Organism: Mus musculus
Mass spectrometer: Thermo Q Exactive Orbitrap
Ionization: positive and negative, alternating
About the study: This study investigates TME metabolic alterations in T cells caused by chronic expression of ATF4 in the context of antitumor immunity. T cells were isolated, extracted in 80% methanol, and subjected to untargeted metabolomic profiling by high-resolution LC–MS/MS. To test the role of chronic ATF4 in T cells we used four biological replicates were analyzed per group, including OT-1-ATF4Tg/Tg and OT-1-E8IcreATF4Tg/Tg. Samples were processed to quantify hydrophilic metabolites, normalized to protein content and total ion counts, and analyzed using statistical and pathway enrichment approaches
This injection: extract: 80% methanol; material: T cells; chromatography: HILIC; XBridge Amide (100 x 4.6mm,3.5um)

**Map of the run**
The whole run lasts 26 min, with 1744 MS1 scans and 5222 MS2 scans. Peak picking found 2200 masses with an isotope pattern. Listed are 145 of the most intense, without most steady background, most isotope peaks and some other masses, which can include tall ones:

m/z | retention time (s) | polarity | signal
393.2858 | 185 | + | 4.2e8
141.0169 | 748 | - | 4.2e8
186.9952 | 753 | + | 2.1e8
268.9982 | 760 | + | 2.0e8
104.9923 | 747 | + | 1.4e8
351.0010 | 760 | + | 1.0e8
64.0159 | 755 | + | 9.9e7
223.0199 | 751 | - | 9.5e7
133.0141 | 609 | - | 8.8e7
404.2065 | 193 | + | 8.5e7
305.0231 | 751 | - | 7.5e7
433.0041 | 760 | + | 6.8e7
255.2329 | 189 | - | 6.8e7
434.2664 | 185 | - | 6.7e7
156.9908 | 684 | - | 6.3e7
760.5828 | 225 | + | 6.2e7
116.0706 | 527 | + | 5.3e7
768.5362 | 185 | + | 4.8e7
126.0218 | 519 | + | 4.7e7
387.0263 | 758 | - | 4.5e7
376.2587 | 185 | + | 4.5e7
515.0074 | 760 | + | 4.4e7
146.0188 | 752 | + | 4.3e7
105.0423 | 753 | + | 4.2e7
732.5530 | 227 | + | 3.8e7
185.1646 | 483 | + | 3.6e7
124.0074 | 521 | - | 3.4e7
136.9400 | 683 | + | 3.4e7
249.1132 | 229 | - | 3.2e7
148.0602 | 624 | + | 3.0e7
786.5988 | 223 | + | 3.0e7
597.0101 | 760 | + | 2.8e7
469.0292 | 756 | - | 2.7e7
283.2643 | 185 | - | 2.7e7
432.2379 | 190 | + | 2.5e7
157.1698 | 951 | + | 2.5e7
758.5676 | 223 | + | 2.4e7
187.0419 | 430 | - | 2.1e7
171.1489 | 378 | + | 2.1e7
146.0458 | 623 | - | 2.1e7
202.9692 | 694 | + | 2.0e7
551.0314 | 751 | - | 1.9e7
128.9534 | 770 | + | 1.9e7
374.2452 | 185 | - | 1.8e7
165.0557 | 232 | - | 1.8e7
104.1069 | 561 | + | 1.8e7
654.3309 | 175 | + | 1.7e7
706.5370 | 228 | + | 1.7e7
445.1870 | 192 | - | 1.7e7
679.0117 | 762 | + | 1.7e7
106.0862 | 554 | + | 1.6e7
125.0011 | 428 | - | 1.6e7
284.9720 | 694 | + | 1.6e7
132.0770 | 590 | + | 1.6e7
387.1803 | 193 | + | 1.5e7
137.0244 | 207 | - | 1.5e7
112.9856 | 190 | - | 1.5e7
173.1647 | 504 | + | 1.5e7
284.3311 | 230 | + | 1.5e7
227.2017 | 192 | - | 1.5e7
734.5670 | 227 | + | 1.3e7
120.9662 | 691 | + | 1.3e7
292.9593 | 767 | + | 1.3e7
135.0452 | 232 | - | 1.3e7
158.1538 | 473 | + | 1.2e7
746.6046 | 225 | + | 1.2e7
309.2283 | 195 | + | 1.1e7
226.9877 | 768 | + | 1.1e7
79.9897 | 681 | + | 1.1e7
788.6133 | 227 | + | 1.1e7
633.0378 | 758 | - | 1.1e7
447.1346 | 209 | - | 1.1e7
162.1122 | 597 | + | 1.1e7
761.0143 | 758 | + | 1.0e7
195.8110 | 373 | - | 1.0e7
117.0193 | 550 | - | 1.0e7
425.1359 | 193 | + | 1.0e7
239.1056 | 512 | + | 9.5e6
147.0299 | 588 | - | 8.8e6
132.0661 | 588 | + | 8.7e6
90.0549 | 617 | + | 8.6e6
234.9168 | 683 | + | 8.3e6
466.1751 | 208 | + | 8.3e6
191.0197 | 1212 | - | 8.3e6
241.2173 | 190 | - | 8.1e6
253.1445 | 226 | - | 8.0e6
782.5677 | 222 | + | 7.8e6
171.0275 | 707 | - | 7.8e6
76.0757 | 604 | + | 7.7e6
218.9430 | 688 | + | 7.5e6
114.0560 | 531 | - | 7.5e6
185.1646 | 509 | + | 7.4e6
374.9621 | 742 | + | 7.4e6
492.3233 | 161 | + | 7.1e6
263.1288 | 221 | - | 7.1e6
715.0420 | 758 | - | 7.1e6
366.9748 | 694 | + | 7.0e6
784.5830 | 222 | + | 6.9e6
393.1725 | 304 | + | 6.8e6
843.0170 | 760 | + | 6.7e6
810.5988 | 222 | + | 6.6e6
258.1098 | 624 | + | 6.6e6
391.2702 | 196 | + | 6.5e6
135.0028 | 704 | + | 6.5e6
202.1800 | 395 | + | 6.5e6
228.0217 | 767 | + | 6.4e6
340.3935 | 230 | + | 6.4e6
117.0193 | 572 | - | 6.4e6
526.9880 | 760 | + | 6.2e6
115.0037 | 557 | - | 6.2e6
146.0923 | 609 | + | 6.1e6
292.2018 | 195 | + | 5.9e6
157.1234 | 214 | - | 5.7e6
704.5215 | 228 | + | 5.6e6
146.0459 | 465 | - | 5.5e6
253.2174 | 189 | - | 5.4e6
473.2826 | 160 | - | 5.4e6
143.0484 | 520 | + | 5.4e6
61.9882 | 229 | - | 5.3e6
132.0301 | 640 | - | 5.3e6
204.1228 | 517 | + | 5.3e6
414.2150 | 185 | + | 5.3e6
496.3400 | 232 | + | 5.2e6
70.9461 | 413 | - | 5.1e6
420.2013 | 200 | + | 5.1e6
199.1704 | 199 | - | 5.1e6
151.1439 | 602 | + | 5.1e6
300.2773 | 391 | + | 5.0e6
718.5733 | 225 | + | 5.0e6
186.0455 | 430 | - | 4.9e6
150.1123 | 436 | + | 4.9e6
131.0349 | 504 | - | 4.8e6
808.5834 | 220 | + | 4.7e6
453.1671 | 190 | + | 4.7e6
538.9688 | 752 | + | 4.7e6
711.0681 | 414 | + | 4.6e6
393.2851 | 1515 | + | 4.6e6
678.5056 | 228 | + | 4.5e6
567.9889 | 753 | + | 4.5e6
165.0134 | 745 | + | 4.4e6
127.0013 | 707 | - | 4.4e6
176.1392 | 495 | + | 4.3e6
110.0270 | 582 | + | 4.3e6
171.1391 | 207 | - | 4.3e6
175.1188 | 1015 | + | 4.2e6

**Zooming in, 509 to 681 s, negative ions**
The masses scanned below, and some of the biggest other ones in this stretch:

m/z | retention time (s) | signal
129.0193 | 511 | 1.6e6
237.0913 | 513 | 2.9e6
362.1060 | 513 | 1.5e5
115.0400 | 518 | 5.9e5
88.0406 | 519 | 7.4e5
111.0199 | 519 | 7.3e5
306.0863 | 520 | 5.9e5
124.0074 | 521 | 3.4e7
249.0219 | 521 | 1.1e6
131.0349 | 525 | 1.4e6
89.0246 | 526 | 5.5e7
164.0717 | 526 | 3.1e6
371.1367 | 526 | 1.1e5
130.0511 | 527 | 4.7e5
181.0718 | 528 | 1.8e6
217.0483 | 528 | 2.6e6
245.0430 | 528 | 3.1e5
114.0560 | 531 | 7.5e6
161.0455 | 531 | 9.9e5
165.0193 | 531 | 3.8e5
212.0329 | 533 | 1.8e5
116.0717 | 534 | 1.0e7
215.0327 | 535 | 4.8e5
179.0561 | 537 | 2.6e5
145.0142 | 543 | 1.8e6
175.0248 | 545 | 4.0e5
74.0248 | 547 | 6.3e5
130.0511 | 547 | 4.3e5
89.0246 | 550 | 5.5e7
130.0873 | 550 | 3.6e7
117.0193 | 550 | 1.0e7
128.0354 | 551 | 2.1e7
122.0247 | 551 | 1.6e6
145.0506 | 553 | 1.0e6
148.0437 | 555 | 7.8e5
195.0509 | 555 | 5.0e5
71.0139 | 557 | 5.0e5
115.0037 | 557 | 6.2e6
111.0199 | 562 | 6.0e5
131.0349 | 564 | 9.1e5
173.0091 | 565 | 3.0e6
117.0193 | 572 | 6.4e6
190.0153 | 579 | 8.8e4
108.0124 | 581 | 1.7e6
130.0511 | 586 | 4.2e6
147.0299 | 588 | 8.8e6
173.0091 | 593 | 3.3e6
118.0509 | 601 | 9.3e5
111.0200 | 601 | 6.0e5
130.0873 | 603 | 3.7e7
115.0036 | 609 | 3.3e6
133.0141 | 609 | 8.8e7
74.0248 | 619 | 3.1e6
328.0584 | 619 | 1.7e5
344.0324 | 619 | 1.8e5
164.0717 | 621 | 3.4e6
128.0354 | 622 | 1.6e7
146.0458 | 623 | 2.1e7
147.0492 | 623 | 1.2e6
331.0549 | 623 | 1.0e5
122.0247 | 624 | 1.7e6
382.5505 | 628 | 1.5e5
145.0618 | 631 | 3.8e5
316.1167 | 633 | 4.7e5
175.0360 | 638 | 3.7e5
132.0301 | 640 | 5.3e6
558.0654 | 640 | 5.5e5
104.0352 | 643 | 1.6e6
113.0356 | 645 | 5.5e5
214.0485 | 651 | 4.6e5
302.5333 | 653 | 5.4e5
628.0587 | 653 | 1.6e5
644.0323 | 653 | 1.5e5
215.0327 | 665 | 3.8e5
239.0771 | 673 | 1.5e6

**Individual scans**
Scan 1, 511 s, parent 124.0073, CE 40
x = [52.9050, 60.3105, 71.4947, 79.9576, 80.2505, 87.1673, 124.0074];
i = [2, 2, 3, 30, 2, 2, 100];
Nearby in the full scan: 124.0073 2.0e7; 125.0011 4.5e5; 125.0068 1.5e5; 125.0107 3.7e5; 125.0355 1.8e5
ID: Likely Taurine, NCCS(=O)(=O)O (C2H7NO3S, [M-H]-). (p = 0.84). Class: Organic sulfonic acids and derivatives. A better scan would help confirm this.
Possible structures for C2H7NO3S [M-H]- (probability): Taurine, NCCS(=O)(=O)O 0.84 | something else 0.16

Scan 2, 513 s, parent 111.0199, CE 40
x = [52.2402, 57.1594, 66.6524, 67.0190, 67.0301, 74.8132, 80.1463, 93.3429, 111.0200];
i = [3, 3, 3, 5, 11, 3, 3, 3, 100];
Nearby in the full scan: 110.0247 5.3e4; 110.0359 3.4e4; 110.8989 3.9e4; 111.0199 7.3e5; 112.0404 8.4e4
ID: Ion formula C4H3N2O2-; adduct and structure open. A better scan would help confirm this.

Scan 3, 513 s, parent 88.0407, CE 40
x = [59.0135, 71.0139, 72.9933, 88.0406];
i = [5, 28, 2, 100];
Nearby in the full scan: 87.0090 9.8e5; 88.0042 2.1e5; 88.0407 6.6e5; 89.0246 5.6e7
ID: C3H6NO2-; most likely C3H7NO2 as [M-H]-. No structure assigned. (p = 0.79).
Possible structures for C3H7NO2 [M-H]- (probability): Alanine, CC(N)C(=O)O 0.21 | beta-Alanine, NCCC(=O)O 0.07 | something else 0.72
Assigned peaks: 59.0135: C2H3O2- loss of CH3N | 71.0139: C3H3O2- loss of NH3 | 88.0406: C3H6NO2- precursor

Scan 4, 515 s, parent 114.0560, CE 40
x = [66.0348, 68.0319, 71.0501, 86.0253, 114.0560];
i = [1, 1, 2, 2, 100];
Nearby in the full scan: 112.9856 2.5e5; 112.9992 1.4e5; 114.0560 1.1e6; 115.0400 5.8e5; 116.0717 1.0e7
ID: C5H8NO2-; most likely C5H9NO2 as [M-H]-. No structure assigned. (p = 0.87).
Assigned peaks: 66.0348: C4H4N- loss of CH4O2 | 71.0501: C4H7O- loss of HNCO | 86.0253: C3H4NO2- loss of C2H4 | 114.0560: C5H8NO2- precursor

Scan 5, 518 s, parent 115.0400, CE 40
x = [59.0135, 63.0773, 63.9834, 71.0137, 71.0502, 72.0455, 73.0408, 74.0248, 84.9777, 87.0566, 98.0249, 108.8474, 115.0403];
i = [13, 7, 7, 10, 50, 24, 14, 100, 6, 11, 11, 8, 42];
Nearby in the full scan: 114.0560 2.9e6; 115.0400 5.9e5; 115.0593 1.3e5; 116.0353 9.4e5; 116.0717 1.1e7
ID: Ion formula C5H7O3-; adduct and structure open.

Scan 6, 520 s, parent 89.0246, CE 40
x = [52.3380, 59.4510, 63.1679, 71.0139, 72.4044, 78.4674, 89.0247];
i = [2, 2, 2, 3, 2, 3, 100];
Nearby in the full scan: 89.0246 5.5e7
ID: Ion formula C3H5O3-; adduct and structure open. May be an in-source fragment.

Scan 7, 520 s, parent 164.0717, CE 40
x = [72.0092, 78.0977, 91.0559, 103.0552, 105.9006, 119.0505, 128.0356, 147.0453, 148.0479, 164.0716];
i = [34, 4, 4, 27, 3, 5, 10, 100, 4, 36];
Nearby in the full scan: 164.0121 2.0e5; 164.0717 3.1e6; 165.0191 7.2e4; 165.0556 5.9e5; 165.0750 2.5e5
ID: Likely Phenylalanine, NC(Cc1ccccc1)C(=O)O (C9H11NO2, [M-H]-). (p = 0.73).
Possible structures for C9H11NO2 [M-H]- (probability): Phenylalanine, NC(Cc1ccccc1)C(=O)O 0.73 | something else 0.27
Assigned peaks: 72.0092: C2H2NO2- loss of C7H8 | 103.0552: C8H7- loss of CH3NO2 | 119.0505: C8H7O- loss of CH3NO | 147.0453: C9H7O2- loss of NH3 | 164.0716: C9H10NO2- precursor

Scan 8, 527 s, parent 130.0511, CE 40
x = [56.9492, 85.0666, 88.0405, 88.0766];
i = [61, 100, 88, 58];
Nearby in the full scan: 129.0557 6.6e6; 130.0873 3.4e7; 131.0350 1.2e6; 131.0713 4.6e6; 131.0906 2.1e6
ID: Ion formula probably C5H8NO3-. The spectrum may be mixed.

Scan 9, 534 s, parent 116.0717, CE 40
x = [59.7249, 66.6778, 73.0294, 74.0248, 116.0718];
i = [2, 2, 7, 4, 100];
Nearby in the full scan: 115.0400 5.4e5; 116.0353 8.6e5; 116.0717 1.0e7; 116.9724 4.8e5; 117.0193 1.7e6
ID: Ion formula C5H10NO2-; adduct and structure open. (p = 1.00).
Assigned peaks: 73.0294: C3H5O2- loss of C2H5N | 74.0248: C2H4NO2- loss of C3H6 | 116.0718: C5H10NO2- precursor

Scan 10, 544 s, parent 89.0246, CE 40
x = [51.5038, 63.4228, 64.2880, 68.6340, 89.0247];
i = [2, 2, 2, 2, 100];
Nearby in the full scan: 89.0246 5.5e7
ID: Ion formula probably C3H5O3-. A better scan would help confirm this.

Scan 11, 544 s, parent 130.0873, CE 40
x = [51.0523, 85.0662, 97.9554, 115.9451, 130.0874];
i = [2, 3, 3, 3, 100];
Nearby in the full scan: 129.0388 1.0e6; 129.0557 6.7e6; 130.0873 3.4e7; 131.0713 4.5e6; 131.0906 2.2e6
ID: Ion formula C6H12NO2-; adduct and structure open.

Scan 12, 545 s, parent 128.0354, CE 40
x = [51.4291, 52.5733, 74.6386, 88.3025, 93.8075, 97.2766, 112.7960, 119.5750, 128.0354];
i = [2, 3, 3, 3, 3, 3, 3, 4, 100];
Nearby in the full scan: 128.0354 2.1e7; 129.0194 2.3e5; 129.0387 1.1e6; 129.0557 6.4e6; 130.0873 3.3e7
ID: Ion formula C5H6NO3-; adduct and structure open. A better scan would help confirm this.

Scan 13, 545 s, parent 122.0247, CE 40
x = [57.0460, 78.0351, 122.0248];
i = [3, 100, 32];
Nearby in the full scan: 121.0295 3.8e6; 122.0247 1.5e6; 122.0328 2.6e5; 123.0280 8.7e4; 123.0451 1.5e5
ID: C6H4NO2-; most likely C6H5NO2 as [M-H]-. No structure assigned. A better scan would help confirm this. (p = 0.92).
Possible structures for C6H5NO2 [M-H]- (probability): nicotinic acid, O=C(O)c1cccnc1 0.47 | Isonicotinic acid, O=C(O)c1ccncc1 0.07 | something else 0.46
Assigned peaks: 78.0351: C5H4N- loss of CO2 | 122.0248: C6H4NO2- precursor

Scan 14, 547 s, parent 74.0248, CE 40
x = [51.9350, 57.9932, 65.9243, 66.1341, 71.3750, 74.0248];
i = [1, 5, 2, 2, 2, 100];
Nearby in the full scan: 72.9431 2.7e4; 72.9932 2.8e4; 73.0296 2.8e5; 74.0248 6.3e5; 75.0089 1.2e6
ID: C2H4NO2-; most likely C2H5NO2 as [M-H]-. No structure assigned.

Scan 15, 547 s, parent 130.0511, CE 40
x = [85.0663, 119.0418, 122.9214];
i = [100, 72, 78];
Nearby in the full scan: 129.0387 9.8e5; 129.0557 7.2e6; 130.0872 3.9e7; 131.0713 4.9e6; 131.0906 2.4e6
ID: Ion formula probably C5H8NO3-. The spectrum may be mixed.

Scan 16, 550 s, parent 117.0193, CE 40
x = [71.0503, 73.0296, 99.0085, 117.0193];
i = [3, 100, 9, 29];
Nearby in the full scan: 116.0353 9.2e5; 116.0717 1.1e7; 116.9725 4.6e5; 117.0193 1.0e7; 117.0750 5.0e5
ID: Likely Succinic acid, O=C(O)CCC(=O)O (C4H6O4, [M-H]-). (p = 0.78).
Possible structures for C4H6O4 [M-H]- (probability): Succinic acid, O=C(O)CCC(=O)O 0.78 | something else 0.22
Assigned peaks: 73.0296: C3H5O2- loss of CO2 | 99.0085: C4H3O3- loss of H2O | 117.0193: C4H5O4- precursor

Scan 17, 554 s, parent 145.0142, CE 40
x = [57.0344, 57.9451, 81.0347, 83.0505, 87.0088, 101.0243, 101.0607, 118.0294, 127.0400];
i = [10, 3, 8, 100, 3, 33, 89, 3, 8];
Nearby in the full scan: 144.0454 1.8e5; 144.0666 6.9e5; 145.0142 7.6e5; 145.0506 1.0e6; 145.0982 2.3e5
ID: Ion formula C5H5O5-; adduct and structure open. Some main peaks are unassigned, so the spectrum may be mixed. The spectrum may be mixed.

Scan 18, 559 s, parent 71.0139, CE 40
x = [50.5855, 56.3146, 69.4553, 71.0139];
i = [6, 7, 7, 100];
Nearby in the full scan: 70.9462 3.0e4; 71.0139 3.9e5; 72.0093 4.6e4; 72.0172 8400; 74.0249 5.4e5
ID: Ion formula C3H3O2-; adduct and structure open. May be an in-source fragment.

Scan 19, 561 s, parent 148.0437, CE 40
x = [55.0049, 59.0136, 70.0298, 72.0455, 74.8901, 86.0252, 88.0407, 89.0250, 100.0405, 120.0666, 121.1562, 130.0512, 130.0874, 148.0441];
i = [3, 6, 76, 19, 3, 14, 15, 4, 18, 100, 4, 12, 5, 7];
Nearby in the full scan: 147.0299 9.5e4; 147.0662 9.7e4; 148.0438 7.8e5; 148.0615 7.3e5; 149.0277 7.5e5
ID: Ion formula C5H10NO2S-; adduct and structure open. (p = 0.94).
Assigned peaks: 59.0136: C2H3O2- loss of C3H7NS | 70.0298: C3H4NO- loss of C2H6OS | 72.0455: C3H6NO- loss of C2H4OS | 86.0252: C3H4NO2- loss of C2H6S | 88.0407: C3H6NO2- loss of C2H4S | 100.0405: C4H6NO2- loss of CH4S | 148.0441: C5H10NO2S- precursor

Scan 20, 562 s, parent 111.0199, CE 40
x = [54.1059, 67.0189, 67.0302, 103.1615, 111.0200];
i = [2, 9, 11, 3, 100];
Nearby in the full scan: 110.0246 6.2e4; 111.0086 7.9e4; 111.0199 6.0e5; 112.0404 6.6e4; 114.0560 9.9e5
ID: Ion formula C4H3N2O2-; adduct and structure open. A better scan would help confirm this.

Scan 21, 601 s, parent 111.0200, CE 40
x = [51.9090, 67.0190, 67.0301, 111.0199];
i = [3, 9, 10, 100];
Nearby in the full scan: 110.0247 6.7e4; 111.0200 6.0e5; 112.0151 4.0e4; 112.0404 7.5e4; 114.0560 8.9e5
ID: Ion formula C4H3N2O2-; adduct and structure open.

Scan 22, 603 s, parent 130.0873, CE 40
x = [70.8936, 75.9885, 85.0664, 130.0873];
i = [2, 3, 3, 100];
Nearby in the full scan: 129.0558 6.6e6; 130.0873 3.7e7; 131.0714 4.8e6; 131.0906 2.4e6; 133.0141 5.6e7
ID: Ion formula C6H12NO2-; adduct and structure open.

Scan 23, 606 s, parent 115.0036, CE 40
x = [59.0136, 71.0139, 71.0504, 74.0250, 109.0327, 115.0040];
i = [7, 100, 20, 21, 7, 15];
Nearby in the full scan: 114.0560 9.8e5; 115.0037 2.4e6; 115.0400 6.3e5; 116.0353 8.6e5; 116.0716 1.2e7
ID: Tentatively Fumaric acid, O=C(O)C=CC(=O)O (C4H4O4, [M-H]-). (p = 0.51).
Possible structures for C4H4O4 [M-H]- (probability): Fumaric acid, O=C(O)C=CC(=O)O 0.51 | 5,5-dihydroxyfuran-2-one, O=C1C=CC(O)(O)O1 0.08 | 3-hydroxy-4-oxobut-2-enoic acid, O=CC(O)=CC(=O)O 0.08 | something else 0.33
Assigned peaks: 59.0136: C2H3O2- loss of C2O2 | 71.0139: C3H3O2- loss of CO2 | 115.0040: C4H3O4- precursor

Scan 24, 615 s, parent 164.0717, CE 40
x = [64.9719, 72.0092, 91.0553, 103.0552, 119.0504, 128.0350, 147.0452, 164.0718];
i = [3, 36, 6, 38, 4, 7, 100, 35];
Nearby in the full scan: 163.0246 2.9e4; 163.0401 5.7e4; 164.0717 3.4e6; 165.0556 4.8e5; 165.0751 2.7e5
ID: Likely Phenylalanine, NC(Cc1ccccc1)C(=O)O (C9H11NO2, [M-H]-). (p = 0.73).
Possible structures for C9H11NO2 [M-H]- (probability): Phenylalanine, NC(Cc1ccccc1)C(=O)O 0.73 | something else 0.27
Assigned peaks: 72.0092: C2H2NO2- loss of C7H8 | 91.0553: C7H7- loss of C2H3NO2 | 103.0552: C8H7- loss of CH3NO2 | 119.0504: C8H7O- loss of CH3NO | 147.0452: C9H7O2- loss of NH3 | 164.0718: C9H10NO2- precursor

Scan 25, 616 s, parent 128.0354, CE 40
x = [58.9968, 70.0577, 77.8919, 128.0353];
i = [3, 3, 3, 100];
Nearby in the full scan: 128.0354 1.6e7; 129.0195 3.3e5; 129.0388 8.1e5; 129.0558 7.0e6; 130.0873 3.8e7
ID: Ion formula probably C5H6NO3-.

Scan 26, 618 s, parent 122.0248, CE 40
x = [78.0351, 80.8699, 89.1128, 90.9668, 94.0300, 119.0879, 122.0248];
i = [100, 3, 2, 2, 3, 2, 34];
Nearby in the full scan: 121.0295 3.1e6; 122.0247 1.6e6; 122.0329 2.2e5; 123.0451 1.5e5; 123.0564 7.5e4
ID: Tentatively nicotinic acid, O=C(O)c1cccnc1 (C6H5NO2, [M-H]-). (p = 0.52).
Possible structures for C6H5NO2 [M-H]- (probability): nicotinic acid, O=C(O)c1cccnc1 0.52 | Isonicotinic acid, O=C(O)c1ccncc1 0.09 | something else 0.39
Assigned peaks: 78.0351: C5H4N- loss of CO2 | 122.0248: C6H4NO2- precursor

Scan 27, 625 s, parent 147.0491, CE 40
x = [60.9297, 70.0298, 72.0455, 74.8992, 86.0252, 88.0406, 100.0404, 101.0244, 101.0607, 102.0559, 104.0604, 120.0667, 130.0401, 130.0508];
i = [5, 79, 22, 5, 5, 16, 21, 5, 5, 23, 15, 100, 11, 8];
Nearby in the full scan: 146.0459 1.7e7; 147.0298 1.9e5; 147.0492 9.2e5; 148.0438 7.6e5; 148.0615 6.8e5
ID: C5H8NO4-; most likely C5H9NO4 as [M-H]-. No structure assigned. The selected precursor is its M+1 isotope peak. (p = 0.90)

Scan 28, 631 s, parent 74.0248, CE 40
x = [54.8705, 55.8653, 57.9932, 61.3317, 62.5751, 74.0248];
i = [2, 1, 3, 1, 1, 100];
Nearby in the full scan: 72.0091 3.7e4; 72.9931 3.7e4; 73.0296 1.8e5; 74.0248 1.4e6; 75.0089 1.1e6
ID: Ion formula C2H4NO2-; adduct and structure open. May be an in-source fragment.

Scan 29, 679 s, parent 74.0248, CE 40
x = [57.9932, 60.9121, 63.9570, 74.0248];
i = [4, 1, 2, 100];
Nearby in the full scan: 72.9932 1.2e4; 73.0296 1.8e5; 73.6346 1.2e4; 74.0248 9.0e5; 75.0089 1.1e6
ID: C2H4NO2-; most likely C2H5NO2 as [M-H]-. No structure assigned. (p = 0.71).
Possible structures for C2H5NO2 [M-H]- (probability): Acetohydroxamic acid, CC(=O)NO 0.42 | Glycine, NCC(=O)O 0.06 | 1-(hydroxyamino)ethenol, C=C(O)NO 0.03 | something else 0.49
Assigned peaks: 57.9932: CNO2- loss of CH4 | 74.0248: C2H4NO2- precursor

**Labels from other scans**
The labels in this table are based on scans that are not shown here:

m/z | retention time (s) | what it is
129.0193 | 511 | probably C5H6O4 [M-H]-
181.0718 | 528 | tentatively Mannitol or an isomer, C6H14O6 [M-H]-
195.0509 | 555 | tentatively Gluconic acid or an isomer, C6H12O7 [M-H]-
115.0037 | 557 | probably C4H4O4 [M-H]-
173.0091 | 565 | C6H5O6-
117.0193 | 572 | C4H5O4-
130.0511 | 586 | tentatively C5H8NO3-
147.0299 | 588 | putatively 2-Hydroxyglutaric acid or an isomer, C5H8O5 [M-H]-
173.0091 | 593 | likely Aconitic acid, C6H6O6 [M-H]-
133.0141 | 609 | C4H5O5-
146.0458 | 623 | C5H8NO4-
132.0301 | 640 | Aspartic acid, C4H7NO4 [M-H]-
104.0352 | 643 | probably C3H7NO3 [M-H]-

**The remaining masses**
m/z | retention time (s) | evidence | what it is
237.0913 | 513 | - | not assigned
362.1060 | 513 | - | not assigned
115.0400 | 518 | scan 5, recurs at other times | probably C5H7O3- (perhaps background, or a peak's tail)
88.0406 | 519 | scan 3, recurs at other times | probably C3H7NO2 [M-H]- (perhaps background, or a peak's tail)
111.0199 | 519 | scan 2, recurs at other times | probably C4H3N2O2- (perhaps background, or a peak's tail)
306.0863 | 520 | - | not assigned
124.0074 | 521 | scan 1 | likely Taurine, C2H7NO3S [M-H]-
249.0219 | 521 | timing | probably [2M-H]- of the molecule that gives 124.0074 (likely Taurine)
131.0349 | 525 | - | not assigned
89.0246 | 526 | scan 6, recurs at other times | probably C3H5O3- (perhaps background, or a peak's tail)
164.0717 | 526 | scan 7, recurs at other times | likely Phenylalanine, C9H11NO2 [M-H]- (perhaps background, or a peak's tail)
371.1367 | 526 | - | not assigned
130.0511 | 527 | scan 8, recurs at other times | tentatively C5H8NO3- (the spectrum may be mixed) (perhaps background, or a peak's tail)
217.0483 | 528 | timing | probably [M+Cl]- of the molecule that gives 181.0718 (tentatively Mannitol or an isomer)
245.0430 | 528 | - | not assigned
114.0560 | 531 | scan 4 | probably C5H9NO2 [M-H]-
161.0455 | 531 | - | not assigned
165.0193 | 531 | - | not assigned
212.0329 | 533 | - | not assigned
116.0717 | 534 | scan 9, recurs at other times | C5H10NO2- (perhaps background, or a peak's tail)
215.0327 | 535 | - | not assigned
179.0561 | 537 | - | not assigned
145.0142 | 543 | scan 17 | probably C5H5O5- (the spectrum may be mixed)
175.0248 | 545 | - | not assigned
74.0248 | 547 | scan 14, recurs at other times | probably C2H5NO2 [M-H]- (perhaps background, or a peak's tail)
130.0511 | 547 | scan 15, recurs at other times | tentatively C5H8NO3- (the spectrum may be mixed) (perhaps background, or a peak's tail)
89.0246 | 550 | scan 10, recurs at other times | tentatively C3H5O3- (perhaps background, or a peak's tail)
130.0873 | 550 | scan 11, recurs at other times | probably C6H12NO2- (perhaps background, or a peak's tail)
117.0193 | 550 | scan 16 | likely Succinic acid, C4H6O4 [M-H]-
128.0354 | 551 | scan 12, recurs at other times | probably C5H6NO3- (perhaps background, or a peak's tail)
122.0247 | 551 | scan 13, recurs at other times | probably C6H5NO2 [M-H]- (perhaps background, or a peak's tail)
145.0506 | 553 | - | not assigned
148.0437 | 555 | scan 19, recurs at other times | C5H10NO2S- (perhaps background, or a peak's tail)
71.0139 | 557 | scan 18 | probably C3H3O2-
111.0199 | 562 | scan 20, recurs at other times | probably C4H3N2O2- (perhaps background, or a peak's tail)
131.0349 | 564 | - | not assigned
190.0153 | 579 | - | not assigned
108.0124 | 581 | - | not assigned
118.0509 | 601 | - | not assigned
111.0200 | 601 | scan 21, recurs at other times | probably C4H3N2O2- (perhaps background, or a peak's tail)
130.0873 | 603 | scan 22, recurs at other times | probably C6H12NO2- (perhaps background, or a peak's tail)
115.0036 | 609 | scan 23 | tentatively Fumaric acid, C4H4O4 [M-H]-
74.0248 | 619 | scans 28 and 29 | probably C2H5NO2 [M-H]-
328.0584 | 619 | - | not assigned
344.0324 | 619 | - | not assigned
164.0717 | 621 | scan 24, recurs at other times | likely Phenylalanine, C9H11NO2 [M-H]- (perhaps background, or a peak's tail)
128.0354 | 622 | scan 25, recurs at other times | tentatively C5H6NO3- (perhaps background, or a peak's tail)
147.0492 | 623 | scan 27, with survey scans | probably an isotope peak of 146.0458
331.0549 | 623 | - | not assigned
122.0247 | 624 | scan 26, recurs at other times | tentatively nicotinic acid, C6H5NO2 [M-H]- (perhaps background, or a peak's tail)
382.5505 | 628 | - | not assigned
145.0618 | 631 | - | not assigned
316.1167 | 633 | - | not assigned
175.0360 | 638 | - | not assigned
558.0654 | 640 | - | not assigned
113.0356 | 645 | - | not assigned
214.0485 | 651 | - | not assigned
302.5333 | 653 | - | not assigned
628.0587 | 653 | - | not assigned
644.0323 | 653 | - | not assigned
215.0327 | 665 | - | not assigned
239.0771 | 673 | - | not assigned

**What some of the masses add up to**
- At 521 s, 2 masses probably come from one molecule, likely Taurine (C2H7NO3S): 124.0074 [M-H]- and 249.0219 [2M-H]-.
- At 528 s, 2 masses probably come from one molecule, tentatively Mannitol or an isomer (C6H14O6): 181.0718 [M-H]- and 217.0483 [M+Cl]-.